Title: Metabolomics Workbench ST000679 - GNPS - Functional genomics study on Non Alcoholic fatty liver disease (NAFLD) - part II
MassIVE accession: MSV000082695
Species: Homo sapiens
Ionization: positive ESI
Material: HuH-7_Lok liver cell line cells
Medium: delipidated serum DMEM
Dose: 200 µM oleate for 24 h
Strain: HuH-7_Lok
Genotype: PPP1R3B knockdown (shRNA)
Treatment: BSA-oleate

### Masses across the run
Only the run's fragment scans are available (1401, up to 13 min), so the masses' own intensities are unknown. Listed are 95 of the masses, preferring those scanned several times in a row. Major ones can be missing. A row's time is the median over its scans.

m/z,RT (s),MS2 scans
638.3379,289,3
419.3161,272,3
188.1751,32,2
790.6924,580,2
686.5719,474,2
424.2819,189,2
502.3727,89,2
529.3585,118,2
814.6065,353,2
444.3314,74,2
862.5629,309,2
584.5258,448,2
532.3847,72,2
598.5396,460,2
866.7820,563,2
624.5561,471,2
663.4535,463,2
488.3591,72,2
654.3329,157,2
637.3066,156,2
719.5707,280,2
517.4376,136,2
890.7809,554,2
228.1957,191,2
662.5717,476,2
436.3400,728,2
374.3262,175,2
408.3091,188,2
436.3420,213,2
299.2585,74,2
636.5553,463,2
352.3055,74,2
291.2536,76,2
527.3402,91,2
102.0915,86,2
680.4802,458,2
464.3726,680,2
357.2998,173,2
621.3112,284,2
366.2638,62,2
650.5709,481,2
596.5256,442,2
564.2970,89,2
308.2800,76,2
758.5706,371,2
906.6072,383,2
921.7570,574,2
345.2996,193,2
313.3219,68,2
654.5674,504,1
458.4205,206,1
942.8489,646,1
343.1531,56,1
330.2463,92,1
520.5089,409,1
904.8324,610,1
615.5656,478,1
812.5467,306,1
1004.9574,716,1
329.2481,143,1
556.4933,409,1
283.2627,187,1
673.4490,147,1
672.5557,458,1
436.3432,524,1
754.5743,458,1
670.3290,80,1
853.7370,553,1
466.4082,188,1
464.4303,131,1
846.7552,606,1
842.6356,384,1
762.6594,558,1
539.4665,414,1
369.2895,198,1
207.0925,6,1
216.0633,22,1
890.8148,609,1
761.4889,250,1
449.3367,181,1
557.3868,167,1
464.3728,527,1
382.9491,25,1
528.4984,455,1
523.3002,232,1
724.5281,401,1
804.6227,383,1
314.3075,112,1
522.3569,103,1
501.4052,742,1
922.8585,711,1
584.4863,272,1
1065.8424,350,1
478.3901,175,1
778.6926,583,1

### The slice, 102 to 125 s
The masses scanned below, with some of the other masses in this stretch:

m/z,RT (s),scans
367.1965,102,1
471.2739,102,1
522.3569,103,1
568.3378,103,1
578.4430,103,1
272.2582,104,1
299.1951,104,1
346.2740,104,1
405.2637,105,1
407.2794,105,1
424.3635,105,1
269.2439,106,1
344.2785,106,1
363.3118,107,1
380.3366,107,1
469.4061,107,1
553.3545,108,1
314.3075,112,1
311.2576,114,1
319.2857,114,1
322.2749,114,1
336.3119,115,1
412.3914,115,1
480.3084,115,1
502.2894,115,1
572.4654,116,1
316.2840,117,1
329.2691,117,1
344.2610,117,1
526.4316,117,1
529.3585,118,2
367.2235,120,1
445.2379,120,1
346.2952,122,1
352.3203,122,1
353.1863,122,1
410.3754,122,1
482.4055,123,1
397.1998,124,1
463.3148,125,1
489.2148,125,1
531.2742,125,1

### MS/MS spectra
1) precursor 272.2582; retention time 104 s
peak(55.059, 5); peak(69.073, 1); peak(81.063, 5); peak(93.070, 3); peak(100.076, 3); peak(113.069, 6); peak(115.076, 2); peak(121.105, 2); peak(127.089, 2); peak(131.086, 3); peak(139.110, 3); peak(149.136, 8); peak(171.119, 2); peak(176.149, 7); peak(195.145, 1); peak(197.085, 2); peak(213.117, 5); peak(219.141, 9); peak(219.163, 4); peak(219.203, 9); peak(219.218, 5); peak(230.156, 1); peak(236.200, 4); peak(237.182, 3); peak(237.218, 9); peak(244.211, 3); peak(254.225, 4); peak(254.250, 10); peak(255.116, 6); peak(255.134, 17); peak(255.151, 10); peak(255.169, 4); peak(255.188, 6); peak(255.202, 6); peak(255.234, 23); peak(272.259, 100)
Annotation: Best ion formula, uncertain: C16H34NO2+.

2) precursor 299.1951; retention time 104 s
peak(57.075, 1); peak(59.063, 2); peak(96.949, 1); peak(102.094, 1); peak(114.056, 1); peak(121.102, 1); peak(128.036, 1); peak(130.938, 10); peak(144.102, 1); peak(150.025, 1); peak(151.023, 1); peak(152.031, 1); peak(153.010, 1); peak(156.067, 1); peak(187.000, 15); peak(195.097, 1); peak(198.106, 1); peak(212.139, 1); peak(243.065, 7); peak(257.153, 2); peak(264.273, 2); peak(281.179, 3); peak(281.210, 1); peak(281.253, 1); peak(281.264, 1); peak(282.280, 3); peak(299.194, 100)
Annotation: Not annotated.

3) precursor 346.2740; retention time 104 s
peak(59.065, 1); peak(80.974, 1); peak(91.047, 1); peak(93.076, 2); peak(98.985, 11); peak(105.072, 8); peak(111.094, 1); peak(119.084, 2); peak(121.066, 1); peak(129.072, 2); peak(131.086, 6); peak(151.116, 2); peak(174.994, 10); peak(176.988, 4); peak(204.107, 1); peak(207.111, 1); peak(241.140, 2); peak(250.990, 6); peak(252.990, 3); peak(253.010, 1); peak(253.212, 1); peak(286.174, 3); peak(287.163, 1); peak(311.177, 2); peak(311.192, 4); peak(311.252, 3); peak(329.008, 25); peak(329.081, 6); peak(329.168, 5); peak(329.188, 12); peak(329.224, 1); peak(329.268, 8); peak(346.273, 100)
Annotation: Best ion formula, uncertain: C22H36NO2+.

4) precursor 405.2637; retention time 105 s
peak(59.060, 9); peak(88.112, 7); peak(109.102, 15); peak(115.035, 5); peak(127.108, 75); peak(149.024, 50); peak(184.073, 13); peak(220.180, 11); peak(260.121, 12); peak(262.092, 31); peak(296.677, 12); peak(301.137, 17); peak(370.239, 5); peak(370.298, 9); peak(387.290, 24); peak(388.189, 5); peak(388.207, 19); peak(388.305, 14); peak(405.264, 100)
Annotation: Composition C24H37O5+; not identified further. A better scan would help confirm this.

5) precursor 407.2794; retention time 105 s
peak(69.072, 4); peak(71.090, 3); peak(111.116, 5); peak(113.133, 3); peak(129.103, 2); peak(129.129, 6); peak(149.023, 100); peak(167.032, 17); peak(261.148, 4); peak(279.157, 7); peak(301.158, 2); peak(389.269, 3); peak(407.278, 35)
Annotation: Ion C24H39O5+, likely [M+H]+ of C24H38O5; structure open. Estimated probability 0.92. Class: Benzene and substituted derivatives. A better scan would help confirm this.
Peak formulas, by exact mass: m/z 111.116 C8H15+ | m/z 149.023 C8H5O3+ | m/z 261.148 C16H21O3+ | m/z 407.278 C24H39O5+ (precursor)

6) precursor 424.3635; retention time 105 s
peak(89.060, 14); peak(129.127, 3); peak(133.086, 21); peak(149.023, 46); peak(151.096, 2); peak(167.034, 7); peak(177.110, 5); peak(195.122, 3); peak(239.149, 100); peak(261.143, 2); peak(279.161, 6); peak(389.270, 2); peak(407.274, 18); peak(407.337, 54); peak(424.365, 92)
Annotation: [M+NH4]+ of C22H46O6; a weak lead is Laureth-5, CCCCCCCCCCCCOCCOCCOCCOCCOCCO or something close to it. Estimated probability 0.67. Class: Organooxygen compounds.
Peak formulas, by exact mass: m/z 239.149 C10H23O6+ | m/z 407.337 C22H47O6+ | m/z 424.365 C22H50NO6+ (precursor)

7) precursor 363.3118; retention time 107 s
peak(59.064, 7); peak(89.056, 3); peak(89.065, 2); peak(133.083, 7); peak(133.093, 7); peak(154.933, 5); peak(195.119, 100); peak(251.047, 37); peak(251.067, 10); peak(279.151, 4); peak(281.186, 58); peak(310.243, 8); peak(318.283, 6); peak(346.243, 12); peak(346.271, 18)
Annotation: Composition C20H43O5+; not identified further. A better scan would help confirm this.

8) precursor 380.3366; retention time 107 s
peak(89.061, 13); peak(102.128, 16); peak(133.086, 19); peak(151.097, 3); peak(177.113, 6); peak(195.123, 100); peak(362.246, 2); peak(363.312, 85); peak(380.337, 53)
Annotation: Likely 3,6,9,12-Tetraoxatetracosan-1-ol, CCCCCCCCCCCCOCCOCCOCCOCCO or a close isomer (C20H42O5, [M+NH4]+). Estimated probability 0.79. Class: Organooxygen compounds.
Peak formulas, by exact mass: m/z 195.123 C8H19O5+ | m/z 363.312 C20H43O5+ | m/z 380.337 C20H46NO5+ (precursor)

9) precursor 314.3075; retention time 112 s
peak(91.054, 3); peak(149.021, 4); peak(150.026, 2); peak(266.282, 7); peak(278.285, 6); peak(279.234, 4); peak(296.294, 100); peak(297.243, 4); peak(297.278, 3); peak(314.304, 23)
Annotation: Ion C19H40NO2+, likely [M+H]+ of C19H39NO2; structure open. Estimated probability 0.96.
Peak formulas, by exact mass: m/z 278.285 C19H36N+ | m/z 296.294 C19H38NO+ | m/z 314.304 C19H40NO2+ (precursor)

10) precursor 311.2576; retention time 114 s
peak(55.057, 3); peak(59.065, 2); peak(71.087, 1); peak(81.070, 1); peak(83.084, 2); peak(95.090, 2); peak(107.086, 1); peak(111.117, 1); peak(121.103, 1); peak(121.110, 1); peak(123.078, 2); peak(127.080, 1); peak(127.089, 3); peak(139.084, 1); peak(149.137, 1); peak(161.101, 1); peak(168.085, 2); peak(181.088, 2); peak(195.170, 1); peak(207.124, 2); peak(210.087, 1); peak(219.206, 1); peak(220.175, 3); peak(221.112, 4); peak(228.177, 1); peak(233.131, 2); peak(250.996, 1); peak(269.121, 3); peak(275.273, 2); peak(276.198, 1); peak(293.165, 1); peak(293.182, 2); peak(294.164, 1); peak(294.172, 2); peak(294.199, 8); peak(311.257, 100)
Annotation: Best ion formula, uncertain: C19H35O3+. A better scan would help confirm this.

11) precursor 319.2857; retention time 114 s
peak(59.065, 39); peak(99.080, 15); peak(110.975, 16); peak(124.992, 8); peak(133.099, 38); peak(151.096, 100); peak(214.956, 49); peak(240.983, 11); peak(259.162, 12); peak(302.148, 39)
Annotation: Best ion formula, uncertain: C18H39O4+. This ion alone may not settle the call.

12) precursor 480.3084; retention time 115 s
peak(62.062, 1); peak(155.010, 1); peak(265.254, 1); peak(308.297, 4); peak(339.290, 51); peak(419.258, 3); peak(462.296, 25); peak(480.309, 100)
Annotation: [M+H]+ of LPE 18:1, C23H46NO7P (rule-based lipid annotation).
Peak formulas, by exact mass: m/z 339.290 C21H39O3+ | m/z 419.258 C21H40O6P+ | m/z 462.296 C23H45NO6P+ | m/z 480.309 C23H47NO7P+ (precursor)

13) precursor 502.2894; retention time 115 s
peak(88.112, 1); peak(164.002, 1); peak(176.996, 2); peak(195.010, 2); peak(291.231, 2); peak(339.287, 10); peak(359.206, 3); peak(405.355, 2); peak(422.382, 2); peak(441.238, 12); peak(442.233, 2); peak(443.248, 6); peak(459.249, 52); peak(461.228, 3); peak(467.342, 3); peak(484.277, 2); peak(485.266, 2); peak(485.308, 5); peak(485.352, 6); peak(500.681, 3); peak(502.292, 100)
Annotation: Appears at about the same time as scan 12, and together they fit one molecule, C23H46NO7P, as [M+H]+ there and [M+Na]+ here. So this ion is probably C23H46NNaO7P+.
Peak formulas, by exact mass: m/z 339.287 C19H40NaO3+ | m/z 441.238 C21H39NaO6P+ | m/z 442.233 C20H38NNaO6P+ | m/z 459.249 C21H41NaO7P+ | m/z 485.266 C23H43NaO7P+ | m/z 502.292 C23H46NNaO7P+ (precursor)

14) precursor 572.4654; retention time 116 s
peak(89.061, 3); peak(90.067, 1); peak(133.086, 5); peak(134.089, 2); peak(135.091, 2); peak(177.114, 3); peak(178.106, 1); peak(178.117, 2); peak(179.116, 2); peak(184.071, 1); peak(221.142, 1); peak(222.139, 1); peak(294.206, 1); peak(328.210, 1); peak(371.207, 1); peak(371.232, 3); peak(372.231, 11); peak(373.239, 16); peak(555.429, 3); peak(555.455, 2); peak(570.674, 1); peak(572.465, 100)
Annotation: Low-mass fragments fit 135.091 C8H11N2+, 89.061 C4H9O2+.

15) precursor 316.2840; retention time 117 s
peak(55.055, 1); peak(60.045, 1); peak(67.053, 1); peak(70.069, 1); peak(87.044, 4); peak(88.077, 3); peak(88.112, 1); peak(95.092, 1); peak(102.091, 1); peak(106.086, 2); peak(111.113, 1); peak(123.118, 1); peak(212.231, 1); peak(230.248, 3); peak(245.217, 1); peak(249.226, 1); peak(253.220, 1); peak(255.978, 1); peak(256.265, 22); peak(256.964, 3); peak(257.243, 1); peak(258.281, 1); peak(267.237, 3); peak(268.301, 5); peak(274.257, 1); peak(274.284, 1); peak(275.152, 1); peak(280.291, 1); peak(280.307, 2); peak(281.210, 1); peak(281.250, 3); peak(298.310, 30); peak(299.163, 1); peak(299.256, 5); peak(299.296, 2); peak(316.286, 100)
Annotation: Composition C18H38NO3+; not identified further.

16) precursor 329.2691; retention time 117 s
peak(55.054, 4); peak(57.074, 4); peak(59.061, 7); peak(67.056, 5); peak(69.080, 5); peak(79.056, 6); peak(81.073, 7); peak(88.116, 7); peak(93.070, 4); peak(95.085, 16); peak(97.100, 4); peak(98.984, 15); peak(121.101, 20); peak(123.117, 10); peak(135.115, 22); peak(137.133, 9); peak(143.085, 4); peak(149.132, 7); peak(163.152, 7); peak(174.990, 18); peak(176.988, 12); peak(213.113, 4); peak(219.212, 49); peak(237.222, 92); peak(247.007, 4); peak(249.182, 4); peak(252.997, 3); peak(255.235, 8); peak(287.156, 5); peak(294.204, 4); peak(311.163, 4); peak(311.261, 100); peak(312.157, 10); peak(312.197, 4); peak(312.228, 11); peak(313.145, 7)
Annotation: Low-mass fragments fit 137.133 C10H17+, 123.117 C9H15+, 121.101 C9H13+, 95.085 C7H11+, 59.061 C2H7N2+.

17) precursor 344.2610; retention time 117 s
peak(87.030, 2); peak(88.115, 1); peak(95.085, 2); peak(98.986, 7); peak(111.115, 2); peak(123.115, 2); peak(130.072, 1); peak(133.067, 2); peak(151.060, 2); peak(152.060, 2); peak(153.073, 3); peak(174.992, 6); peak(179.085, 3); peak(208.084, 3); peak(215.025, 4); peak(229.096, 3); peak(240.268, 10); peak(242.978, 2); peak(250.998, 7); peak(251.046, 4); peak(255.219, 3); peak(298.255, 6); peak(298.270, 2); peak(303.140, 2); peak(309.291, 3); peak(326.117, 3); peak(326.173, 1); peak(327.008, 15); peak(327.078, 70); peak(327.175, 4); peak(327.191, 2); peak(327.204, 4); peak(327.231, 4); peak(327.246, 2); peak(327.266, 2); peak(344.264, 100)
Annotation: Best ion formula, uncertain: C19H38NO2S+.

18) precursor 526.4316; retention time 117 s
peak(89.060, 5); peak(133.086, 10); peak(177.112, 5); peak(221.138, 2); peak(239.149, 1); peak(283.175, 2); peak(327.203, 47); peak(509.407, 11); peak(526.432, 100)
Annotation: Ion C27H60NO8+, likely [M+NH4]+ of C27H56O8; structure open. Estimated probability 0.92. Class: Organooxygen compounds.
Peak formulas, by exact mass: m/z 283.175 C12H27O7+ | m/z 327.203 C14H31O8+ | m/z 509.407 C27H57O8+ | m/z 526.432 C27H60NO8+ (precursor)

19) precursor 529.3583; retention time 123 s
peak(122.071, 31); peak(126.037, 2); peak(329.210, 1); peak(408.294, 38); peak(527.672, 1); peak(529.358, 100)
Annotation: Ion C30H49N4O2S+, likely [M]+ of C30H49N4O2S; structure open. Estimated probability 0.88. Class: Diazines.
Candidates for C30H49N4O2S [M]+, with the chance of each: CCCCCCCCC=CCCCCCCCC(=O)OCCc1sc[n+](Cc2cnc(C)nc2N)c1C (in silico): 14% | something else: 86%
Peak formulas, by exact mass: m/z 122.071 C6H8N3+ | m/z 126.037 C6H8NS+ | m/z 408.294 C24H42NO2S+ | m/z 529.358 C30H49N4O2S+ (precursor)

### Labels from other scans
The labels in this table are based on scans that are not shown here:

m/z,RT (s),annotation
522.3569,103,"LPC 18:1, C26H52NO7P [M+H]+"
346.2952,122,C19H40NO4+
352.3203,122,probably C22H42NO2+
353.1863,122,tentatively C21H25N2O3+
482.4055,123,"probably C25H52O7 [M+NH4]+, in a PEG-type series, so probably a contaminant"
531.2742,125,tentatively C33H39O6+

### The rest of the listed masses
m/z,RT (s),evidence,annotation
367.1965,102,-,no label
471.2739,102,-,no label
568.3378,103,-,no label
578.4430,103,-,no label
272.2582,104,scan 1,tentatively C16H34NO2+
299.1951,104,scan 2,no label
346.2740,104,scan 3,tentatively C22H36NO2+
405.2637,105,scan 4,probably C24H37O5+
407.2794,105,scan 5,probably C24H38O5 [M+H]+
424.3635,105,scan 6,"tentatively Laureth-5 or an isomer, C22H46O6 [M+NH4]+, usually a lab contaminant"
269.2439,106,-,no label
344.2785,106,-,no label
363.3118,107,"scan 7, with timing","probably [M+H]+ of the molecule that gives 380.3366 (likely 3,6,9,12-Tetraoxatetracosan-1-ol or an isomer), usually a lab contaminant"
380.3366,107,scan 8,"likely 3,6,9,12-Tetraoxatetracosan-1-ol or an isomer, C20H42O5 [M+NH4]+, usually a lab contaminant"
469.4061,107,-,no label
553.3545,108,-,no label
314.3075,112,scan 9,probably C19H39NO2 [M+H]+
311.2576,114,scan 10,tentatively C19H35O3+
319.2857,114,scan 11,tentatively C18H39O4+
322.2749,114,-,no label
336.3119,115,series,"probably an ethoxylated polymer, one of a series 44.026 Da apart in neutral mass"
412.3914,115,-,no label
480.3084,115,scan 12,"LPE 18:1, C23H46NO7P [M+H]+"
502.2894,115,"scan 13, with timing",probably [M+Na]+ of the molecule that gives 480.3084 (LPE 18:1)
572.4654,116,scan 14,no label
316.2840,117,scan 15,probably C18H38NO3+
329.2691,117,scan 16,no label
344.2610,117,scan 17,tentatively C19H38NO2S+
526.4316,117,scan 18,"probably C27H56O8 [M+NH4]+, in a PEG-type series, so probably a contaminant"
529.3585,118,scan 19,probably C30H49N4O2S [M]+
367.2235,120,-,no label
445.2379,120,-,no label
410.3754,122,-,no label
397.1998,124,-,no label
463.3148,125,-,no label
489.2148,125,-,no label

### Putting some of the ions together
- At 107 s, 2 masses probably come from one molecule, likely 3,6,9,12-Tetraoxatetracosan-1-ol or an isomer (C20H42O5), usually a lab contaminant: 380.3366 [M+NH4]+ and 363.3118 [M+H]+.
- At 115 s, 2 masses probably come from one molecule, LPE 18:1 (C23H46NO7P): 480.3084 [M+H]+ and 502.2894 [M+Na]+.